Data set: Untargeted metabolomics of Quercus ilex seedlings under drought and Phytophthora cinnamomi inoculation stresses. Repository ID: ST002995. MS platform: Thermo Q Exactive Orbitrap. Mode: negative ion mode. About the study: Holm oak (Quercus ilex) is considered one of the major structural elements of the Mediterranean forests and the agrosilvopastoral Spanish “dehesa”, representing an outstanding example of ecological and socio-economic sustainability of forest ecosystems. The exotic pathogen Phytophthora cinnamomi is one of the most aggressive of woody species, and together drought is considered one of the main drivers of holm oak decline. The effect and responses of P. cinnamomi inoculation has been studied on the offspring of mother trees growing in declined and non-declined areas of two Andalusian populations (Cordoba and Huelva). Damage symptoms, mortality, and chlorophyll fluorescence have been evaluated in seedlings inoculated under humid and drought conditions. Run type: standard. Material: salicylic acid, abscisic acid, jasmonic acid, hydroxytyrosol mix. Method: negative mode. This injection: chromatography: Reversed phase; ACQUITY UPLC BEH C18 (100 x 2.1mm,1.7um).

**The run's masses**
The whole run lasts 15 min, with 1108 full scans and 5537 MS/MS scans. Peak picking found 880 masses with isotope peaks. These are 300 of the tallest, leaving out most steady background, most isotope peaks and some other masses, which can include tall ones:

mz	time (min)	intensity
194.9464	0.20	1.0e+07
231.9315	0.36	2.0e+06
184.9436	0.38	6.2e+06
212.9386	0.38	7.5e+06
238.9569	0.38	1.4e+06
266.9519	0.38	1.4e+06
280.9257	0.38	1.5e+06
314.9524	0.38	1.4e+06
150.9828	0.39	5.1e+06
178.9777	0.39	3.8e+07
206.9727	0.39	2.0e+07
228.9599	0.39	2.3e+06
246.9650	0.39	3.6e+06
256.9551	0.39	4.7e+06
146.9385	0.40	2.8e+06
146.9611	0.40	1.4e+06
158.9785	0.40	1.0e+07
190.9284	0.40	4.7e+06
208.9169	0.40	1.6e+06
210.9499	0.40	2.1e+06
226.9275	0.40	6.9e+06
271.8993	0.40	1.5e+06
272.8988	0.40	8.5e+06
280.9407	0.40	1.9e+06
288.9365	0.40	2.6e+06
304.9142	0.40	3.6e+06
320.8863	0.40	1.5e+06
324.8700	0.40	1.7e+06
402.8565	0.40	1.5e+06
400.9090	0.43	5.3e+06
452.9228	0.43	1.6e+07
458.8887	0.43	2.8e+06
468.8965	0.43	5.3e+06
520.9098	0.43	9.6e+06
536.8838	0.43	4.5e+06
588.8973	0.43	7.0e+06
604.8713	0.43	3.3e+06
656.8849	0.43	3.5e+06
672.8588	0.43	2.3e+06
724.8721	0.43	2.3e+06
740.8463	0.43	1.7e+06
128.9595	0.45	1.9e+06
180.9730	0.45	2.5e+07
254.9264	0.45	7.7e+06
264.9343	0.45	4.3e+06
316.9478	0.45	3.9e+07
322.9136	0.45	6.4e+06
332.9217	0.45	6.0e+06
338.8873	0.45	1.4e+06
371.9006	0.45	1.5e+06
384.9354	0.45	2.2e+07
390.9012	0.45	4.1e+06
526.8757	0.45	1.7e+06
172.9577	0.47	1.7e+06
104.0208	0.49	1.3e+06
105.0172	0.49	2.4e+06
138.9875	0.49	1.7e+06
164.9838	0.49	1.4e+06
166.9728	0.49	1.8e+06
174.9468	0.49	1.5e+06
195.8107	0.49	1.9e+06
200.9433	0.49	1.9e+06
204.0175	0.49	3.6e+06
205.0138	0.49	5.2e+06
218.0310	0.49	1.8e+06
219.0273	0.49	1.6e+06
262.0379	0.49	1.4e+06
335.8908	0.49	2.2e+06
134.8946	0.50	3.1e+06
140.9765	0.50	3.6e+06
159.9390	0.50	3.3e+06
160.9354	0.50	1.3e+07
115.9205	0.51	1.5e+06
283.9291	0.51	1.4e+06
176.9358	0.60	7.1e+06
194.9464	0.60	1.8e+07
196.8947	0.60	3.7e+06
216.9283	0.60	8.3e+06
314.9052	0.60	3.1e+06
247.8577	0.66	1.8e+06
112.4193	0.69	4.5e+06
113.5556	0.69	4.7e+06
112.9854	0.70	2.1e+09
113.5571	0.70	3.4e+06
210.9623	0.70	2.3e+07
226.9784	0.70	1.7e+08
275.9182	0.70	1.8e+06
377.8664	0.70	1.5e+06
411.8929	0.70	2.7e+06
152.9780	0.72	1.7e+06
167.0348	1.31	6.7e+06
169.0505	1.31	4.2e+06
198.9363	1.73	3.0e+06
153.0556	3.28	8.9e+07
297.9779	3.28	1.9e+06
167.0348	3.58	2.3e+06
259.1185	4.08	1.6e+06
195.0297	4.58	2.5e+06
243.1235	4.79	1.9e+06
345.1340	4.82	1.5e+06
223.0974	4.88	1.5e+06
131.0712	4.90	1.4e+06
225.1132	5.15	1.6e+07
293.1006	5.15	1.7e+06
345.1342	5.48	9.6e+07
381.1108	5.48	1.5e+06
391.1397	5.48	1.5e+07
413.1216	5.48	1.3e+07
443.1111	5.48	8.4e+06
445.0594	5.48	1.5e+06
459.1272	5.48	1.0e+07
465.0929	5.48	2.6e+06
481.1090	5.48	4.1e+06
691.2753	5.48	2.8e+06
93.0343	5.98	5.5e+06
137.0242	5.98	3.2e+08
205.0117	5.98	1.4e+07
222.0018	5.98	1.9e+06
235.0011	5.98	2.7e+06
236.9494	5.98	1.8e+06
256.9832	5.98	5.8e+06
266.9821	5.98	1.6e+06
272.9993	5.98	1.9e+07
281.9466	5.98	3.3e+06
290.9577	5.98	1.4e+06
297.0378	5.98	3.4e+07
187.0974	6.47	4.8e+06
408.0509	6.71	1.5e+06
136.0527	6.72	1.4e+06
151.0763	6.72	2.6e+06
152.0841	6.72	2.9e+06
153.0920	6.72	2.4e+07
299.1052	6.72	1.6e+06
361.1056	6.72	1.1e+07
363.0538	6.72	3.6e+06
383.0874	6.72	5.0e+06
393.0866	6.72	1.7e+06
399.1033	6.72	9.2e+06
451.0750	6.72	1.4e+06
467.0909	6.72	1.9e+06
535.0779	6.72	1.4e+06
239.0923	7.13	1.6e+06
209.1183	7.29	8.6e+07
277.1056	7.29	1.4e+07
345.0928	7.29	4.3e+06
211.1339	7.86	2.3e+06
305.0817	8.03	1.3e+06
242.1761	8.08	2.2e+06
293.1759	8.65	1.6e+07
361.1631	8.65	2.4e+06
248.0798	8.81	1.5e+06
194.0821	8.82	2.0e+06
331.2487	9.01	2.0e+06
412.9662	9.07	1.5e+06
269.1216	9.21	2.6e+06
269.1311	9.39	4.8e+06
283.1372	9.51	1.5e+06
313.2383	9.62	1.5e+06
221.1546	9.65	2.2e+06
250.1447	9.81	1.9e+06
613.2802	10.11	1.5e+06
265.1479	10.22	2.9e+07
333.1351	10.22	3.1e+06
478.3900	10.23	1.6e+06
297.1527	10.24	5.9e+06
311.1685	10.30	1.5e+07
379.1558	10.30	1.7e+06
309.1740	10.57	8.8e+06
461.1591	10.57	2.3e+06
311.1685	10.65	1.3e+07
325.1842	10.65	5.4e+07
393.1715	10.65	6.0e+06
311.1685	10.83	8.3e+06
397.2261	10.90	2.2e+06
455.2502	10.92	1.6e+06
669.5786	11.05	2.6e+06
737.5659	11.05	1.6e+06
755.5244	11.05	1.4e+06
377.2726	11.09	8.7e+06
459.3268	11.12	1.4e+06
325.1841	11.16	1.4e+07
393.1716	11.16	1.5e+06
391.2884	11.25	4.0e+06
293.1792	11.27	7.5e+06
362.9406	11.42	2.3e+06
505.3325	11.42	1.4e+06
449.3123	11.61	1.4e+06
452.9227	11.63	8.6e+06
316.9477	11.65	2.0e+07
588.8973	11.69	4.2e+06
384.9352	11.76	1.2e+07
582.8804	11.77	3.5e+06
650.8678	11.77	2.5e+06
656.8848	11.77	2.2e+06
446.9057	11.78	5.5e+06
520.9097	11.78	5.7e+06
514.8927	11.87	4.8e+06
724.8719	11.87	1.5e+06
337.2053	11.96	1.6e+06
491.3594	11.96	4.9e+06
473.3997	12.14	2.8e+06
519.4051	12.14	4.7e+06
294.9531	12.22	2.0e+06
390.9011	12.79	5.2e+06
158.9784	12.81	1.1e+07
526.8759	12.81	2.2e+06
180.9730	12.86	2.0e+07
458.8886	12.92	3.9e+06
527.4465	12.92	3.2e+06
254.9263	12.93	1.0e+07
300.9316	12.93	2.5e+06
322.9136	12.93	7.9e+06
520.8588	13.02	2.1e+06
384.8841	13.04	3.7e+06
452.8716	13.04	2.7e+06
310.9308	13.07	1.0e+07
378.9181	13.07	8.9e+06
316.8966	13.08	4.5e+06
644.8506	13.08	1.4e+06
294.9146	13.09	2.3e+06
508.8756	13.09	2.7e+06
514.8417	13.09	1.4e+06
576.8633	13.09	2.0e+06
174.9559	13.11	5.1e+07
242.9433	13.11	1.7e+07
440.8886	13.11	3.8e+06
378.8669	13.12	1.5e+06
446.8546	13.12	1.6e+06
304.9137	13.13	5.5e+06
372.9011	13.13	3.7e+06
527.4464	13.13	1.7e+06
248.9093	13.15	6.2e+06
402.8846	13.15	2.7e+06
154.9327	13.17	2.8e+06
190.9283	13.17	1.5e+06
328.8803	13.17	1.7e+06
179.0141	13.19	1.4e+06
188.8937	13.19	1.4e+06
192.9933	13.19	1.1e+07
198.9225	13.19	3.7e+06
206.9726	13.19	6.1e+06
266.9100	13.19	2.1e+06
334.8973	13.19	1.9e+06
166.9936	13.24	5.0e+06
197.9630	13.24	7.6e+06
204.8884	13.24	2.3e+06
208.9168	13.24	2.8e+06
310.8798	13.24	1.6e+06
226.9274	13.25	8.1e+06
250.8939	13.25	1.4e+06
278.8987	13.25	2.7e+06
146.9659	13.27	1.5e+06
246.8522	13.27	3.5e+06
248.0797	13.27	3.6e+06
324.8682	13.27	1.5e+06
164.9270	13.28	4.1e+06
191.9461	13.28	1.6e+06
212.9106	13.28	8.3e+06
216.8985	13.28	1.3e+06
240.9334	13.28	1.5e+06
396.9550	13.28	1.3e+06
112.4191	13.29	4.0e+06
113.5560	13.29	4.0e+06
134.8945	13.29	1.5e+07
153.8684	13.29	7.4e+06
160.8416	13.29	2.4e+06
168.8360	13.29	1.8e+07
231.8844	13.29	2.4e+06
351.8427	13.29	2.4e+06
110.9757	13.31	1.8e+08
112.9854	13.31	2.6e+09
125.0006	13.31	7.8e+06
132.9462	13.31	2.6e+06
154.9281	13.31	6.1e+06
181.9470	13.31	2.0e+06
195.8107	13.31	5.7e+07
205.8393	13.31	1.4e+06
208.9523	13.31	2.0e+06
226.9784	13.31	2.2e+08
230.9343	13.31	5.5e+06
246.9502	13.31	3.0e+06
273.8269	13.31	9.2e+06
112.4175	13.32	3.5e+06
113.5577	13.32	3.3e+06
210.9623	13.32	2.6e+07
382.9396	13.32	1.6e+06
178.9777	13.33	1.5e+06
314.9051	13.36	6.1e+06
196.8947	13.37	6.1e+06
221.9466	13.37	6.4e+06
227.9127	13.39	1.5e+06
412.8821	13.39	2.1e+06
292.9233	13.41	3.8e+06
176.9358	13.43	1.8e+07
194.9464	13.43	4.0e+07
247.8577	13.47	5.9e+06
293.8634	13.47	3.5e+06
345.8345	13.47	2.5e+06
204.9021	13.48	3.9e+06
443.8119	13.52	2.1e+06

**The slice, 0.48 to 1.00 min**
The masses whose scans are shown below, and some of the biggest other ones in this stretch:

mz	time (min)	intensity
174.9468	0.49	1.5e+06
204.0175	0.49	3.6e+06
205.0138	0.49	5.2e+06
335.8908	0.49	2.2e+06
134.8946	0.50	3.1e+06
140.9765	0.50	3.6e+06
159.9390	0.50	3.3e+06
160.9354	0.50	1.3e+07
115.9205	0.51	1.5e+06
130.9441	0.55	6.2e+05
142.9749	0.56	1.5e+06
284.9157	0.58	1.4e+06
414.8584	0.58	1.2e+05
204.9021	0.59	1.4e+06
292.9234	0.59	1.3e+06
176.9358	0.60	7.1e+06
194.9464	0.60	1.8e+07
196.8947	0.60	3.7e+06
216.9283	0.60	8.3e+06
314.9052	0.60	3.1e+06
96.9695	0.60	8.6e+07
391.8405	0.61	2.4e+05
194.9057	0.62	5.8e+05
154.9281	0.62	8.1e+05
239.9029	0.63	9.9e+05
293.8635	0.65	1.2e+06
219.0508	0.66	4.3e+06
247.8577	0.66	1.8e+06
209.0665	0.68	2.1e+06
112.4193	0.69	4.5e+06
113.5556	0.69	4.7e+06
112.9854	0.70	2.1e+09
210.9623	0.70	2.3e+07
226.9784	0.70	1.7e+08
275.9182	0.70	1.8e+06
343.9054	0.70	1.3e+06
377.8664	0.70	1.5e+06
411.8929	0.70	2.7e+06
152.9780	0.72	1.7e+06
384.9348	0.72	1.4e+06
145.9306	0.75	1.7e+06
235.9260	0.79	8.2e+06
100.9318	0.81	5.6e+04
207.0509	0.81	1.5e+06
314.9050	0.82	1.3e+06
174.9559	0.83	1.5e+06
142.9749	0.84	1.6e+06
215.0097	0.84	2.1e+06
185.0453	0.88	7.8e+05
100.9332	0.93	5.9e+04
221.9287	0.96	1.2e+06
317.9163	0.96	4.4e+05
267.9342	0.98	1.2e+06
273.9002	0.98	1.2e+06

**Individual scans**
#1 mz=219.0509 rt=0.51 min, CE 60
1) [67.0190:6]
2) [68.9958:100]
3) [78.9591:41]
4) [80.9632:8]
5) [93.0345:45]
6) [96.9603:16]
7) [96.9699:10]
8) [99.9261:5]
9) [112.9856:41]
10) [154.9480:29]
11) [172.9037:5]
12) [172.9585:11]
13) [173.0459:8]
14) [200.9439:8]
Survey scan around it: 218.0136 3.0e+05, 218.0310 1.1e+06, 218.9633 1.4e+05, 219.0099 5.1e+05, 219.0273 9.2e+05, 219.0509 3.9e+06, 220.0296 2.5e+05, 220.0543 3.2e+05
The ion is C8H11O7-. Some main peaks are unassigned, so the spectrum may be mixed.

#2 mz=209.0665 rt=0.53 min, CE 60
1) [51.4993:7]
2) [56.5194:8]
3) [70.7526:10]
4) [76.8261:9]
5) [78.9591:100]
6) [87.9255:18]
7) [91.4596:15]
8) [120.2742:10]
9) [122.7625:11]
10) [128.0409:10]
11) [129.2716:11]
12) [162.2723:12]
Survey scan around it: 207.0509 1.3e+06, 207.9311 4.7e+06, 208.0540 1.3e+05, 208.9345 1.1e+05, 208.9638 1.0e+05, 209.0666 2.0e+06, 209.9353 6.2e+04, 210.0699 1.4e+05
Best ion formula, uncertain: C7H13O7-. Some main peaks are unassigned, so the spectrum may be mixed.

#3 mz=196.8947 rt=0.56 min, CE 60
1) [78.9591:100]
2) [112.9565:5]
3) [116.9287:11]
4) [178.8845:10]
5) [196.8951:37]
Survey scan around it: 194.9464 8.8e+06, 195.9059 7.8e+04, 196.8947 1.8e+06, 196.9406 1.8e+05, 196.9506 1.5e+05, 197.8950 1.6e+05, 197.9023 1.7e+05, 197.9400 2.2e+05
Likely inorganic or metal-containing ion.

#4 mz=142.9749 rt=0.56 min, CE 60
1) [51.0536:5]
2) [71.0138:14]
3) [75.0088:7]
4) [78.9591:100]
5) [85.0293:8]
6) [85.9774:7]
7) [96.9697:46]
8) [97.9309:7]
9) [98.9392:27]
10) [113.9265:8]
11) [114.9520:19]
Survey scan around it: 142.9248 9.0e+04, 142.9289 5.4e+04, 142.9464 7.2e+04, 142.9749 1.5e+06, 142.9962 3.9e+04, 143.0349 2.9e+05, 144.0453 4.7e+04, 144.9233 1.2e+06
Best ion formula, uncertain: CH4O6P-.
Annotated peaks: 96.9697 H2O4P- (loss of CH2O2) | 78.9591 O3P- (loss of CH2O2 + H2O)

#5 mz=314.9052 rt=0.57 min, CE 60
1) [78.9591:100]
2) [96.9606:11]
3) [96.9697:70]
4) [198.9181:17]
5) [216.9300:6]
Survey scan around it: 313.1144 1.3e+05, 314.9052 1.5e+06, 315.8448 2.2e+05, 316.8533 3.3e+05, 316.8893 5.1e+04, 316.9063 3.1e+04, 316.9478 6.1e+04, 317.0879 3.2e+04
Likely inorganic or metal-containing ion.

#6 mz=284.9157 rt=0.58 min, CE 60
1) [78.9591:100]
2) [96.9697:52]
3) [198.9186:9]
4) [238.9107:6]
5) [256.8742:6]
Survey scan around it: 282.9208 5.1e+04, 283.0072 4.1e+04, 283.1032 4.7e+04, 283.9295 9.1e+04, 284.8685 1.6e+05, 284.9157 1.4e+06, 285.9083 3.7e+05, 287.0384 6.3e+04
Likely inorganic or metal-containing ion.

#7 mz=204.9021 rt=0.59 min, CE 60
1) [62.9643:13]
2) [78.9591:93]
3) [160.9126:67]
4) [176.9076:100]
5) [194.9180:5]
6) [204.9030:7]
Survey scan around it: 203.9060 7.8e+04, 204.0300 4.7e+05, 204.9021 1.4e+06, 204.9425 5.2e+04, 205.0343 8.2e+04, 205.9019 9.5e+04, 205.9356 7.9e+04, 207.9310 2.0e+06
Likely inorganic or metal-containing ion.

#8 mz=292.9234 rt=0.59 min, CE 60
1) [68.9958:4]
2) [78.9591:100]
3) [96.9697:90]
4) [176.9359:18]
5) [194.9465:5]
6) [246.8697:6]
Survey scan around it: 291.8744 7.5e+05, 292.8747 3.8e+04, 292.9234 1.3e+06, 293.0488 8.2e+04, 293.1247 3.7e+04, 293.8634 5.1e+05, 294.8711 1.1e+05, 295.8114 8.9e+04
Likely inorganic or metal-containing ion.

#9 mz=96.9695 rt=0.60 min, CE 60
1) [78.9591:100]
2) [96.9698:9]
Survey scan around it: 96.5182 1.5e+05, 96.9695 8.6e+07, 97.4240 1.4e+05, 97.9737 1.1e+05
Best ion formula, uncertain: H2O4P-. Another ion of the same compound would help confirm this.
Annotated peaks: 96.9698 H2O4P- precursor | 78.9591 O3P- (loss of H2O)

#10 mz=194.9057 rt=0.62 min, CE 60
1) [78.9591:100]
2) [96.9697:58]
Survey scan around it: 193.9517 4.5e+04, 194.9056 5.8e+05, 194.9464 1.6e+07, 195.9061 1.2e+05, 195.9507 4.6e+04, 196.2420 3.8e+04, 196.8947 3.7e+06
Likely inorganic or metal-containing ion. The spectrum may be mixed.

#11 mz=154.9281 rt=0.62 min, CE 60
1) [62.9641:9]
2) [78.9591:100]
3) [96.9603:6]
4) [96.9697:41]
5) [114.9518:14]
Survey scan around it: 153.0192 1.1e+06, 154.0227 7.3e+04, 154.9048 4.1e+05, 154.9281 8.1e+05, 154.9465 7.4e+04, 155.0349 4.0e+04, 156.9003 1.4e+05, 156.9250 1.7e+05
Likely inorganic or metal-containing ion.

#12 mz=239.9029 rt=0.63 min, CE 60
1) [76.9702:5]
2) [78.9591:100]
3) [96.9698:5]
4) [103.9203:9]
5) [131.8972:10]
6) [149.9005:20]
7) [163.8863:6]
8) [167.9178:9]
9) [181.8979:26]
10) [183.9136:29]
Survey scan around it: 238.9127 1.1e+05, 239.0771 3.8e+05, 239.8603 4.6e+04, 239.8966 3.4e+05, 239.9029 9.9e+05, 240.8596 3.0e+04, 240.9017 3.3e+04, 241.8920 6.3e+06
Likely inorganic or metal-containing ion.

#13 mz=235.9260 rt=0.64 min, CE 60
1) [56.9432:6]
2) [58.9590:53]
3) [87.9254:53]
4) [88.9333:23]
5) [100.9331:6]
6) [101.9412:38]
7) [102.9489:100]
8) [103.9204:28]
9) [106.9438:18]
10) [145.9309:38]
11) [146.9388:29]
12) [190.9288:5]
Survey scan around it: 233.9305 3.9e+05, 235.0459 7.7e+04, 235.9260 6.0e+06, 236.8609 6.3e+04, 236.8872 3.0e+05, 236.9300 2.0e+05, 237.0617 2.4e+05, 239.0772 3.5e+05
Likely inorganic or metal-containing ion.

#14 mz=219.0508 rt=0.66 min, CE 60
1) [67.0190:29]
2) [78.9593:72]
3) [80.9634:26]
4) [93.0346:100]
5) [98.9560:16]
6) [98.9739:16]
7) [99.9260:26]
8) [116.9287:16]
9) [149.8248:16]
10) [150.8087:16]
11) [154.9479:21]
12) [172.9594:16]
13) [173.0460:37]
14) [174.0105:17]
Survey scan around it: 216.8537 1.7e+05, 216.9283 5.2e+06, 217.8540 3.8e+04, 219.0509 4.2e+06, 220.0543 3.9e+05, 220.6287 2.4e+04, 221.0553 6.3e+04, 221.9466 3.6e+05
The ion is C8H11O7-. Some main peaks are unassigned, so the spectrum may be mixed.

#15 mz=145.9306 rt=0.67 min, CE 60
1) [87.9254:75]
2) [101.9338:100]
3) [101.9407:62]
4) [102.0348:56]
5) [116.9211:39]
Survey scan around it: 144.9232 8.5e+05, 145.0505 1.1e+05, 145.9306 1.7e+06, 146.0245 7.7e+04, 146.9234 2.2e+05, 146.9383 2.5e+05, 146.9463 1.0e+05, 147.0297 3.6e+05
Likely inorganic or metal-containing ion.

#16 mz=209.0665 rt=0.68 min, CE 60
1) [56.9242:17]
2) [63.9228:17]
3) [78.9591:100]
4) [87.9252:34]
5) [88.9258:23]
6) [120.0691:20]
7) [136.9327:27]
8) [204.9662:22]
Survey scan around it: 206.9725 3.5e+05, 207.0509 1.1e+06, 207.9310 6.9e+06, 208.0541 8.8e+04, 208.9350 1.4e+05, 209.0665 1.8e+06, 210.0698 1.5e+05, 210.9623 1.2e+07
The ion is C7H13O7-. This scan alone may not settle the call. Some main peaks are unassigned, so the spectrum may be mixed.

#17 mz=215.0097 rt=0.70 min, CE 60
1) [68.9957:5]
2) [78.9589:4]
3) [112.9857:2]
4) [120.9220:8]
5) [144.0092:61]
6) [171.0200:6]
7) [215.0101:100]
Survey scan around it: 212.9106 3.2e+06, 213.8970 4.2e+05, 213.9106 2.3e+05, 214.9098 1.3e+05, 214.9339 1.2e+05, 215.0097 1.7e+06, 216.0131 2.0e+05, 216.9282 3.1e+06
C10H3N2O4-; most likely C10H4N2O4 as [M-H]-. No structure assigned.
Chance of each structure for C10H4N2O4 [M-H]-: pyrrolo[3,4-f]isoindole-1,3,5,7-tetrone, O=c1[nH]c(=O)c2cc3c(=O)[nH]c(=O)c3cc12 (22%) | pyrrolo[3,4-e]isoindole-1,3,6,8-tetrone, O=c1[nH]c(=O)c2c1ccc1c(=O)[nH]c(=O)c12 (4%) | 3,5-diiminofuro[3,4-f][2]benzofuran-1,7-dione, N=c1oc(=O)c2cc3c(=O)oc(=N)c3cc12 (3%) | not listed (71%)

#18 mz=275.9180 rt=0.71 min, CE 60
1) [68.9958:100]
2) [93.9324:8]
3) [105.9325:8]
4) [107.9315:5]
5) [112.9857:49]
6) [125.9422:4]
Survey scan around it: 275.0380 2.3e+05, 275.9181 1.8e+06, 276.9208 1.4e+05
Likely inorganic or metal-containing ion.

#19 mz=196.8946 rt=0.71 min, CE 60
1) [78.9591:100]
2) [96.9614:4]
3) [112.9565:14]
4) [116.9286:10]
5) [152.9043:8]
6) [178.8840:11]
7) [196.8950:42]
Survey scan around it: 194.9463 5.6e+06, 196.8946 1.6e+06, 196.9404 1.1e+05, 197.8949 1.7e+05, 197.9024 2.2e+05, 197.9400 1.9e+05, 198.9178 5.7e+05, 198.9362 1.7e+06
Likely inorganic or metal-containing ion.

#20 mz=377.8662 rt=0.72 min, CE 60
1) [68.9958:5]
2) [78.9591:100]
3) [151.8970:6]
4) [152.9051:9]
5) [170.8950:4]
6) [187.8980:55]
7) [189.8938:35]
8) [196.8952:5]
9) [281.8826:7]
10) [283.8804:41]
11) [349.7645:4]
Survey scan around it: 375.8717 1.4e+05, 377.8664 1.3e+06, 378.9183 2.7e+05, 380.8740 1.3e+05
Likely inorganic or metal-containing ion.

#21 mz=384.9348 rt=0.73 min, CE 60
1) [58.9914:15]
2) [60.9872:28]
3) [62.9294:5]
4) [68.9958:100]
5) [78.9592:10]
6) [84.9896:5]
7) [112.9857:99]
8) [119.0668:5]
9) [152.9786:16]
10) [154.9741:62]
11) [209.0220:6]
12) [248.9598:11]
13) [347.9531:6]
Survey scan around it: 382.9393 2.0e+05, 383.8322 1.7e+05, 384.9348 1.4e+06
Likely inorganic or metal-containing ion.

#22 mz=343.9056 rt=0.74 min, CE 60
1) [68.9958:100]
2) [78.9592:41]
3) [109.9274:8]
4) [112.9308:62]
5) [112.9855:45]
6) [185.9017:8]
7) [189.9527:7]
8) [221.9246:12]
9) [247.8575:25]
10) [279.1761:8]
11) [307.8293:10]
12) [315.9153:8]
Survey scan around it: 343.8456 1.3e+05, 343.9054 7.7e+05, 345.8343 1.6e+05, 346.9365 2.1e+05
Likely inorganic or metal-containing ion.

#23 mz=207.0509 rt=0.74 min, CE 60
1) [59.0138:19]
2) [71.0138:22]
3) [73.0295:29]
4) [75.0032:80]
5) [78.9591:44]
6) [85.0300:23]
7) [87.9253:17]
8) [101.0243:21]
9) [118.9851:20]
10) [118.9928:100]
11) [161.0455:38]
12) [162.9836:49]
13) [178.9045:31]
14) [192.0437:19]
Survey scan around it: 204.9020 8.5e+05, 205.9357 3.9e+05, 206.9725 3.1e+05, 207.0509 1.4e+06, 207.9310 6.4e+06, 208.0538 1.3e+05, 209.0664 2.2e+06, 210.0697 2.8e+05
The ion is C7H11O7-. Some main peaks are unassigned, so the spectrum may be mixed.

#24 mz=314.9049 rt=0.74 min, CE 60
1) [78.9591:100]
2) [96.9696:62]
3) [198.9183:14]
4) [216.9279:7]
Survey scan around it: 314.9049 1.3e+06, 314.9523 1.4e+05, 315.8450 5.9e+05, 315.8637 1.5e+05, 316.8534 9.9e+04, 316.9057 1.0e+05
Likely inorganic or metal-containing ion.

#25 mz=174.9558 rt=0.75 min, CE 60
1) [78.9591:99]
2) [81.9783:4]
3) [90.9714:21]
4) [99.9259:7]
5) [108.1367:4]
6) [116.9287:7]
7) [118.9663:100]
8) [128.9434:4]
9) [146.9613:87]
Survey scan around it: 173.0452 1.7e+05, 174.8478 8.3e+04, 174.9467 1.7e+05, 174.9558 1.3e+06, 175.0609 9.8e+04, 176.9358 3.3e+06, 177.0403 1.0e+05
Likely inorganic or metal-containing ion.

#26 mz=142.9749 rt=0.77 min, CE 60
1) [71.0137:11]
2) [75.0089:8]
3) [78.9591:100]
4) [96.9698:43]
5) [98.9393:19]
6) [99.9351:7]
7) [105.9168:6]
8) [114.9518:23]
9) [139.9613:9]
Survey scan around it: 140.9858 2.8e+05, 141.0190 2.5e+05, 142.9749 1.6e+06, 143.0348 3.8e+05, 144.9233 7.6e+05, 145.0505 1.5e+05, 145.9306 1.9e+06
Best ion formula, uncertain: CH4O6P-.
Annotated peaks: 96.9698 H2O4P- (loss of CH2O2) | 78.9591 O3P- (loss of CH2O2 + H2O)

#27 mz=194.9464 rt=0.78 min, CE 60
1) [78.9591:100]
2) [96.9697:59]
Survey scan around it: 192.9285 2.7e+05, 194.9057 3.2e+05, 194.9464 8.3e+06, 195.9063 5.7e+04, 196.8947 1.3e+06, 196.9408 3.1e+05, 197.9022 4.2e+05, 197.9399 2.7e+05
Likely inorganic or metal-containing ion.

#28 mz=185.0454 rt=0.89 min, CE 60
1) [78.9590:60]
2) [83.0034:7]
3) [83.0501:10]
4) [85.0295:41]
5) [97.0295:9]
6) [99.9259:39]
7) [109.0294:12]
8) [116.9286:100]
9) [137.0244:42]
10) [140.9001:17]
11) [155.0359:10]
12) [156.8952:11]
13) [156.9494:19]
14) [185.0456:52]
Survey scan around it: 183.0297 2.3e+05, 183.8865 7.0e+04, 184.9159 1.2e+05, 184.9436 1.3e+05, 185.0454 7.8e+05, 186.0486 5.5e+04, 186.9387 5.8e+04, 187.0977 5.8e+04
Best ion formula, uncertain: C8H9O5-. Some main peaks are unassigned, so the spectrum may be mixed.

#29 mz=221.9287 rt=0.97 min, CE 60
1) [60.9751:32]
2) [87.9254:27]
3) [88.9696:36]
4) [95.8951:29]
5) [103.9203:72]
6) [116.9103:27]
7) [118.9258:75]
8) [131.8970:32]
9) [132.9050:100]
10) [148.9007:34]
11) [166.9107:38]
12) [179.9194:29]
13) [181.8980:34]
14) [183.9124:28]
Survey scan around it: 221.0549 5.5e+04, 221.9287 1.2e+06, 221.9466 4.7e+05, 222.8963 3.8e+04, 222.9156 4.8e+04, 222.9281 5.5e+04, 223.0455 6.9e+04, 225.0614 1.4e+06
Likely inorganic or metal-containing ion.

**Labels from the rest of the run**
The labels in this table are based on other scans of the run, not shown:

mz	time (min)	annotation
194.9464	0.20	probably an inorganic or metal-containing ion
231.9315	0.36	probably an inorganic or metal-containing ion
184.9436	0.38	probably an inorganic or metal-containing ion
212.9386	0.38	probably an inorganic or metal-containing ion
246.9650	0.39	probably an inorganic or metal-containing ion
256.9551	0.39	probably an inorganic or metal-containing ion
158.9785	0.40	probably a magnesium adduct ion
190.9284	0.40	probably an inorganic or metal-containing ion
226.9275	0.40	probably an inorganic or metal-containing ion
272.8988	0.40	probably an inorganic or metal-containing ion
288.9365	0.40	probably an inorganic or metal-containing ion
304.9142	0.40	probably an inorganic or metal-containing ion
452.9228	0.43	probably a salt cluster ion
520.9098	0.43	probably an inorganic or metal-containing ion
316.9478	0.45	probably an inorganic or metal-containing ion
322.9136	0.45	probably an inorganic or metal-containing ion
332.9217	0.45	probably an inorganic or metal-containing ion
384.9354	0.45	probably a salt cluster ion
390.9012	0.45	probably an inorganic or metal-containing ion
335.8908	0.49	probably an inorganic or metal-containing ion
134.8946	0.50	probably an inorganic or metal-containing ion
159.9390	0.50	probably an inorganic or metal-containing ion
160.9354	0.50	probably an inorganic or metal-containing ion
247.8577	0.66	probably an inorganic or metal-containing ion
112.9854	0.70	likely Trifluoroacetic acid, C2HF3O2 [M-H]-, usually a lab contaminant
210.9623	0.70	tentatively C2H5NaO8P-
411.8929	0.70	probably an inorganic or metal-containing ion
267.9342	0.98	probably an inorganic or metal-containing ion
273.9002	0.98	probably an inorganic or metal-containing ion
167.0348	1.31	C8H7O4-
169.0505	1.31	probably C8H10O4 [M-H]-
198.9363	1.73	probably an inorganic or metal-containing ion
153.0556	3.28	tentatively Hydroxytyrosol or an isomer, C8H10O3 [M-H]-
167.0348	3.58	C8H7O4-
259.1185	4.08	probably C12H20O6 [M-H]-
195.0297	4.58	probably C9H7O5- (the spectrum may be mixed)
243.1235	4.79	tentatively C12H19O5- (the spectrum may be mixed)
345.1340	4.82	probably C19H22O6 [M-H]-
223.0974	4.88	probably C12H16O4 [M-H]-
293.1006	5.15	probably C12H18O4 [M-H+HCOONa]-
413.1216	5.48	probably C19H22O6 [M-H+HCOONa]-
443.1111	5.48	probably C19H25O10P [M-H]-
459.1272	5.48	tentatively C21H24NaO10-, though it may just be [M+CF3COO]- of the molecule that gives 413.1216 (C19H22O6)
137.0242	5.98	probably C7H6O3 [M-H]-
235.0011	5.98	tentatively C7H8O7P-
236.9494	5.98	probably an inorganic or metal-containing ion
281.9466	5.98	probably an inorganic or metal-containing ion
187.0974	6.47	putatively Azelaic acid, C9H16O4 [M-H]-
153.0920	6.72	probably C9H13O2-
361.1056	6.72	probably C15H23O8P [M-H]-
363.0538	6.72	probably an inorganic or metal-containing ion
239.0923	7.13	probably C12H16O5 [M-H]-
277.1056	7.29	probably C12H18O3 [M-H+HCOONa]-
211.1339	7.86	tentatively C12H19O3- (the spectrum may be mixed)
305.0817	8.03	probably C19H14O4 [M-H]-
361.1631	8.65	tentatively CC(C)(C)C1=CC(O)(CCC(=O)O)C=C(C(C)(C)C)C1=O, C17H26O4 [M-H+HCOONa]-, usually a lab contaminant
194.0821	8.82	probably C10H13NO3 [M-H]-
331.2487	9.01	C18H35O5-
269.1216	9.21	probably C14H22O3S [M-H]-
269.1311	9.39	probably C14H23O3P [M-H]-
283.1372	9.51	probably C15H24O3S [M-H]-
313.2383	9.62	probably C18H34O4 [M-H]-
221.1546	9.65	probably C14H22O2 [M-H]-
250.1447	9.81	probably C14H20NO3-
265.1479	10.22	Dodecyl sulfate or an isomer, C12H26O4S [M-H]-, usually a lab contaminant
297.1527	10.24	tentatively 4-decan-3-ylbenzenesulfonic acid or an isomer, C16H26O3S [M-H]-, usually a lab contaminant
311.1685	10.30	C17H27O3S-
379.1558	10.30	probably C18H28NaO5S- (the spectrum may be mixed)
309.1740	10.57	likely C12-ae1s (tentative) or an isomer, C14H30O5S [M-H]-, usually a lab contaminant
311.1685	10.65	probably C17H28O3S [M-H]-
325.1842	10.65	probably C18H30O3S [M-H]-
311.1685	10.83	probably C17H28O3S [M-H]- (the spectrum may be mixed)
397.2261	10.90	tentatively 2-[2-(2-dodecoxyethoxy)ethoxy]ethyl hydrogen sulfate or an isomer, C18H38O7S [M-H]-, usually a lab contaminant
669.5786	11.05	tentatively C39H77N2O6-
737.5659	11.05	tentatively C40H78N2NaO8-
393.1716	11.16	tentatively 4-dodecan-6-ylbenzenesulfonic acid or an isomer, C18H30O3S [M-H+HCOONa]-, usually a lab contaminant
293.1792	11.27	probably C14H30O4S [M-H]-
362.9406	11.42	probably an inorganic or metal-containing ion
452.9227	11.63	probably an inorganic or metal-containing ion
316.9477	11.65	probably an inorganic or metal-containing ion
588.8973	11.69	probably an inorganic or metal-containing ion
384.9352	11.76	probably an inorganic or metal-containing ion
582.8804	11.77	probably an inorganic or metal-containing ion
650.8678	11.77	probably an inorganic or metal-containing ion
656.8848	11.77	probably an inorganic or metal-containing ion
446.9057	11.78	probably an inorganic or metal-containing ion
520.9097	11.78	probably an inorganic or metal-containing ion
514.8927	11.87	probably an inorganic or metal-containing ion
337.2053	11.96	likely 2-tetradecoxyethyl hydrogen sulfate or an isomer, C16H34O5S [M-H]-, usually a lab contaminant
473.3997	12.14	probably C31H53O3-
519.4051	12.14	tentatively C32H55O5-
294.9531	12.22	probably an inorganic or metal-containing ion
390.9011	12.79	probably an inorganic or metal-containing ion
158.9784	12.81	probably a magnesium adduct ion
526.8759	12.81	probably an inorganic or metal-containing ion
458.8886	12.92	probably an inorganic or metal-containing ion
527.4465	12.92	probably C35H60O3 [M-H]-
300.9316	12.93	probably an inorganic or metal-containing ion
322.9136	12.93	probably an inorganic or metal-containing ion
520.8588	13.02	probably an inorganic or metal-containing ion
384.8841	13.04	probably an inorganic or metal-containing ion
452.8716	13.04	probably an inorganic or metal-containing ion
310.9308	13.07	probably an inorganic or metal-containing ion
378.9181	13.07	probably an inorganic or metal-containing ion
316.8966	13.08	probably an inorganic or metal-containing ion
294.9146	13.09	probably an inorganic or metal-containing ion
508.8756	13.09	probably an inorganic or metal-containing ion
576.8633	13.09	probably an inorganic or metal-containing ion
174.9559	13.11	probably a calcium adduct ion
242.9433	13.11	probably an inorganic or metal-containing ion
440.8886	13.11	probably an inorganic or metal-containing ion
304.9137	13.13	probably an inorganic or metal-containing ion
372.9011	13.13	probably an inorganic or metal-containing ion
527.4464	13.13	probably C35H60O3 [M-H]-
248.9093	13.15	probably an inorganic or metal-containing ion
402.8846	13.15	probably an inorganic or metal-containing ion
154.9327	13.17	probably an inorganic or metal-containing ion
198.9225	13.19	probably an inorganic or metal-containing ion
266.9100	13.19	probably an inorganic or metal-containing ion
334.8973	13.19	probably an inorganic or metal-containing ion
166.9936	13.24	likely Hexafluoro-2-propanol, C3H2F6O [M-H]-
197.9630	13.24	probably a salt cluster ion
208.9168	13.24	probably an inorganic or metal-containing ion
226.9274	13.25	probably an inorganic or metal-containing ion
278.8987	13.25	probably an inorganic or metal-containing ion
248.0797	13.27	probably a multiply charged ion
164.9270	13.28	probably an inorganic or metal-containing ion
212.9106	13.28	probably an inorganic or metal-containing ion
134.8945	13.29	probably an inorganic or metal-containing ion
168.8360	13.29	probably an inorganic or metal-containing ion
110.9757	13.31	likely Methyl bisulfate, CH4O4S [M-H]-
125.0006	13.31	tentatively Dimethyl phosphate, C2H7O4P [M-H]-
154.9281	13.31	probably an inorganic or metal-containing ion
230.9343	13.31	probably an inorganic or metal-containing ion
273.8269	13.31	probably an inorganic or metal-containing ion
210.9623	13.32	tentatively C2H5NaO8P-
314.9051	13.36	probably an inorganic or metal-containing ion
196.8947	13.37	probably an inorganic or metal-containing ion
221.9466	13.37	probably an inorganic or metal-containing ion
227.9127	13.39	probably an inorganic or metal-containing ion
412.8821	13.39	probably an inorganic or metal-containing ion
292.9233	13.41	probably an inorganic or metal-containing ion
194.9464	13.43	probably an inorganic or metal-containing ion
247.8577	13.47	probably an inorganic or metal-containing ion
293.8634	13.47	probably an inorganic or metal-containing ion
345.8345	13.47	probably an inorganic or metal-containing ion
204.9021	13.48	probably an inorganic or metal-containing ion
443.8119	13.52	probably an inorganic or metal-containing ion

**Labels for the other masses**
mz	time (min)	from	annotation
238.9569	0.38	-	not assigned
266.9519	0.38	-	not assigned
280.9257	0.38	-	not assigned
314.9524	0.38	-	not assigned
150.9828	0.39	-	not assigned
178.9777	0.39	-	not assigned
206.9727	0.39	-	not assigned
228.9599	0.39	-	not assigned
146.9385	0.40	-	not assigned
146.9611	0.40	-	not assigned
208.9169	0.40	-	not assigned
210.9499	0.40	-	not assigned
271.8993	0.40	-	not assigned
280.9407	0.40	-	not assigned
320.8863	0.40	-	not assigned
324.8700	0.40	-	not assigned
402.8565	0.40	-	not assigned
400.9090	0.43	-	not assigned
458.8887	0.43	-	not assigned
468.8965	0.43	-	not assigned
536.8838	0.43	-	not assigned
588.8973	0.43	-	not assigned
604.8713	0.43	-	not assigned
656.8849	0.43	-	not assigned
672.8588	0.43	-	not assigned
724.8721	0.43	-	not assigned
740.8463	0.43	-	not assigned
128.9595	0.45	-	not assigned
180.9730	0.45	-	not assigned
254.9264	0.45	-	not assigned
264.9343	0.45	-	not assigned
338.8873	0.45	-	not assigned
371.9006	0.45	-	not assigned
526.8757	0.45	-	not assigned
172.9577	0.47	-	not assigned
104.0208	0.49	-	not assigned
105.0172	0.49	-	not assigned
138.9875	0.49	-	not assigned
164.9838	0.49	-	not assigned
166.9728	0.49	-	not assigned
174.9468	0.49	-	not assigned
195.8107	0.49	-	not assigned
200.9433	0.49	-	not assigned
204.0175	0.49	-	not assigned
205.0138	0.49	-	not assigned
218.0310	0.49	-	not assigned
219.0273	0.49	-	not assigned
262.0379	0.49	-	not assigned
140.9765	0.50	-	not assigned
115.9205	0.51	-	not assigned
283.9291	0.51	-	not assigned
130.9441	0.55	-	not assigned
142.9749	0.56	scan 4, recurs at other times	tentatively CH4O6P- (perhaps background, or a peak's tail)
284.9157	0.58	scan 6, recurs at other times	probably an inorganic or metal-containing ion (perhaps background, or a peak's tail)
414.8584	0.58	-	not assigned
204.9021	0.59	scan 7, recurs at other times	probably an inorganic or metal-containing ion (perhaps background, or a peak's tail)
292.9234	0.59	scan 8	probably an inorganic or metal-containing ion
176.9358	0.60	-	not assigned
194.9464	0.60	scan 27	probably an inorganic or metal-containing ion
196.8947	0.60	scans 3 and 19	probably an inorganic or metal-containing ion
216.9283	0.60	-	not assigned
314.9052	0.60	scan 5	probably an inorganic or metal-containing ion
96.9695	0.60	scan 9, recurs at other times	tentatively H2O4P- (perhaps background, or a peak's tail)
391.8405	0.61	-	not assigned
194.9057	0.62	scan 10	probably an inorganic or metal-containing ion
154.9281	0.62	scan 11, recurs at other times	probably an inorganic or metal-containing ion (perhaps background, or a peak's tail)
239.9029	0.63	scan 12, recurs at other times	probably an inorganic or metal-containing ion (perhaps background, or a peak's tail)
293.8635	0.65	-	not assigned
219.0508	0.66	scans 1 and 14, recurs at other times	probably C8H11O7- (the spectrum may be mixed) (perhaps background, or a peak's tail)
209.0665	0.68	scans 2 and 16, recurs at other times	tentatively C7H13O7- (the spectrum may be mixed) (perhaps background, or a peak's tail)
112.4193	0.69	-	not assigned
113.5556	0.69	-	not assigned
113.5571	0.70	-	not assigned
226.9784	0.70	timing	probably [2M-H]- of the molecule that gives 112.9854 (likely Trifluoroacetic acid), usually a lab contaminant
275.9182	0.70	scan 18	probably an inorganic or metal-containing ion
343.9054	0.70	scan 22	probably an inorganic or metal-containing ion
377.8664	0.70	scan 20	probably an inorganic or metal-containing ion
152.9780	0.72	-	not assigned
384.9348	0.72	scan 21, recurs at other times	probably an inorganic or metal-containing ion (perhaps background, or a peak's tail)
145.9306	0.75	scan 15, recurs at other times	probably an inorganic or metal-containing ion (perhaps background, or a peak's tail)
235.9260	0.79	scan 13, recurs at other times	probably an inorganic or metal-containing ion (perhaps background, or a peak's tail)
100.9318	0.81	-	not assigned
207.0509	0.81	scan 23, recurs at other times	probably C7H11O7- (the spectrum may be mixed) (perhaps background, or a peak's tail)
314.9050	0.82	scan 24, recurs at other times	probably an inorganic or metal-containing ion (perhaps background, or a peak's tail)
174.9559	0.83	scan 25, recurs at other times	probably an inorganic or metal-containing ion (perhaps background, or a peak's tail)
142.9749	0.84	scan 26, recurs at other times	tentatively CH4O6P- (perhaps background, or a peak's tail)
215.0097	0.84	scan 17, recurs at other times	probably C10H4N2O4 [M-H]- (perhaps background, or a peak's tail)
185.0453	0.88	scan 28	tentatively C8H9O5- (the spectrum may be mixed)
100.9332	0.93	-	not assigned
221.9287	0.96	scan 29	probably an inorganic or metal-containing ion
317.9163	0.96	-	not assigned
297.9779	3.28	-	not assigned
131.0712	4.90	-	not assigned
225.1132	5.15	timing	probably [M-H]- of the molecule that gives 293.1006 (C12H18O4)
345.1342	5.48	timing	probably [M-H]- of the molecule that gives 413.1216 (C19H22O6)
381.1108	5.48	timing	probably [M+Cl]- of the molecule that gives 413.1216 (C19H22O6)
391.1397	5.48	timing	probably [M+HCOO]- of the molecule that gives 413.1216 (C19H22O6)
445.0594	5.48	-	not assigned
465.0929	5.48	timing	probably [M+Na-2H]- of the molecule that gives 443.1111 (C19H25O10P)
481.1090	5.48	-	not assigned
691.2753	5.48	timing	probably [2M-H]- of the molecule that gives 413.1216 (C19H22O6)
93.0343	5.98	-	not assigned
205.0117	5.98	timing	probably [M-H+HCOONa]- of the molecule that gives 137.0242 (C7H6O3)
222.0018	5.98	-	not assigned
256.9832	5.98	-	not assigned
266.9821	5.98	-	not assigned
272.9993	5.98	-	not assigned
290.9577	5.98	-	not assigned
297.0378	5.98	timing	probably [2M+Na-2H]- of the molecule that gives 137.0242 (C7H6O3)
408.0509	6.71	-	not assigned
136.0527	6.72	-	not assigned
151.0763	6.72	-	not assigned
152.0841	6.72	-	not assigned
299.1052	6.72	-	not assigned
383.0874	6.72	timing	probably [M+Na-2H]- of the molecule that gives 361.1056 (C15H23O8P)
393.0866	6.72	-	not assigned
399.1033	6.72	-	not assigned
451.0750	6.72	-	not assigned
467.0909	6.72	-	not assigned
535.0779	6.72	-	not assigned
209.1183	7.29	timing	probably [M-H]- of the molecule that gives 277.1056 (C12H18O3)
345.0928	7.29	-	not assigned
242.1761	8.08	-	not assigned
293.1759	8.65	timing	probably [M-H]- of the molecule that gives 361.1631 (tentatively CC(C)(C)C1=CC(O)(CCC(=O)O)C=C(C(C)(C)C)C1=O), usually a lab contaminant
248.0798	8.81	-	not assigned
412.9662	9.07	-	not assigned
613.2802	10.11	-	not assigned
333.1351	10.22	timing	probably [M-H+HCOONa]- of the molecule that gives 265.1479 (Dodecyl sulfate or an isomer), usually a lab contaminant
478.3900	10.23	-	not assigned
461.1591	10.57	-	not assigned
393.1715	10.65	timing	probably [M-H+HCOONa]- of the molecule that gives 325.1842 (C18H30O3S)
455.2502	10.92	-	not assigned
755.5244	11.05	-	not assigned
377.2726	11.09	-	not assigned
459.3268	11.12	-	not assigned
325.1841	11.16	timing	probably [M-H]- of the molecule that gives 393.1716 (tentatively 4-dodecan-6-ylbenzenesulfonic acid or an isomer), usually a lab contaminant
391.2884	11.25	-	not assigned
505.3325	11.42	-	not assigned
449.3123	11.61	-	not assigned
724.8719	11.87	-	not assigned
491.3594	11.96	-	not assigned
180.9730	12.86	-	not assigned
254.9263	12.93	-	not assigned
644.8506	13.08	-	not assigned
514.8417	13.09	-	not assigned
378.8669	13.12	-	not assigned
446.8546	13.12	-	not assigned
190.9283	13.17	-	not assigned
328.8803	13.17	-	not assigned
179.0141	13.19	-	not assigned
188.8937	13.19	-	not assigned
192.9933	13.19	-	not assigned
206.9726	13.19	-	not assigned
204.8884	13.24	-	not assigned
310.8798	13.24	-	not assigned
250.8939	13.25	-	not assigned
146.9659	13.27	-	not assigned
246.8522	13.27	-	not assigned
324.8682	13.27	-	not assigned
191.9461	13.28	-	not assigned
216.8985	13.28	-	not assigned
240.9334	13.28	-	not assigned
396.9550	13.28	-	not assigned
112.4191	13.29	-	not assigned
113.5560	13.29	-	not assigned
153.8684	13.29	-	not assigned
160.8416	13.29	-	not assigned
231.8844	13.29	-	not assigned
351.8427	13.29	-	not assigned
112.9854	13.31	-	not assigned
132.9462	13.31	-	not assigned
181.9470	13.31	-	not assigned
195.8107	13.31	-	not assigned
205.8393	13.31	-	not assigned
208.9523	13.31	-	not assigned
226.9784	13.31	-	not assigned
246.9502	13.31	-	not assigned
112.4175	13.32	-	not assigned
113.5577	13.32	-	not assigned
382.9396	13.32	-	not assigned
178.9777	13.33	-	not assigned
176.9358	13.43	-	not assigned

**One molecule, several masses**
- At 0.70 min, 2 masses probably come from one molecule, likely Trifluoroacetic acid (C2HF3O2), usually a lab contaminant: 112.9854 [M-H]- and 226.9784 [2M-H]-.
- At 5.15 min, 2 masses probably come from one molecule, C12H18O4: 293.1006 [M-H+HCOONa]- and 225.1132 [M-H]-.
- At 5.48 min, 5 masses probably come from one molecule, C19H22O6: 413.1216 [M-H+HCOONa]-, 345.1342 [M-H]-, 391.1397 [M+HCOO]-, 381.1108 [M+Cl]- and 691.2753 [2M-H]-.
- At 5.48 min, 2 masses probably come from one molecule, C19H25O10P: 443.1111 [M-H]- and 465.0929 [M+Na-2H]-.
- At 5.98 min, 3 masses probably come from one molecule, C7H6O3: 137.0242 [M-H]-, 205.0117 [M-H+HCOONa]- and 297.0378 [2M+Na-2H]-.
- At 6.72 min, 2 masses probably come from one molecule, C15H23O8P: 361.1056 [M-H]- and 383.0874 [M+Na-2H]-.
- At 7.29 min, 2 masses probably come from one molecule, C12H18O3: 277.1056 [M-H+HCOONa]- and 209.1183 [M-H]-.
- At 8.65 min, 2 masses probably come from one molecule, tentatively CC(C)(C)C1=CC(O)(CCC(=O)O)C=C(C(C)(C)C)C1=O (C17H26O4), usually a lab contaminant: 361.1631 [M-H+HCOONa]- and 293.1759 [M-H]-.
- At 10.22 min, 2 masses probably come from one molecule, Dodecyl sulfate or an isomer (C12H26O4S), usually a lab contaminant: 265.1479 [M-H]- and 333.1351 [M-H+HCOONa]-.
- At 10.65 min, 2 masses probably come from one molecule, C18H30O3S: 325.1842 [M-H]- and 393.1715 [M-H+HCOONa]-.
- At 11.16 min, 2 masses probably come from one molecule, tentatively 4-dodecan-6-ylbenzenesulfonic acid or an isomer (C18H30O3S), usually a lab contaminant: 393.1716 [M-H+HCOONa]- and 325.1841 [M-H]-.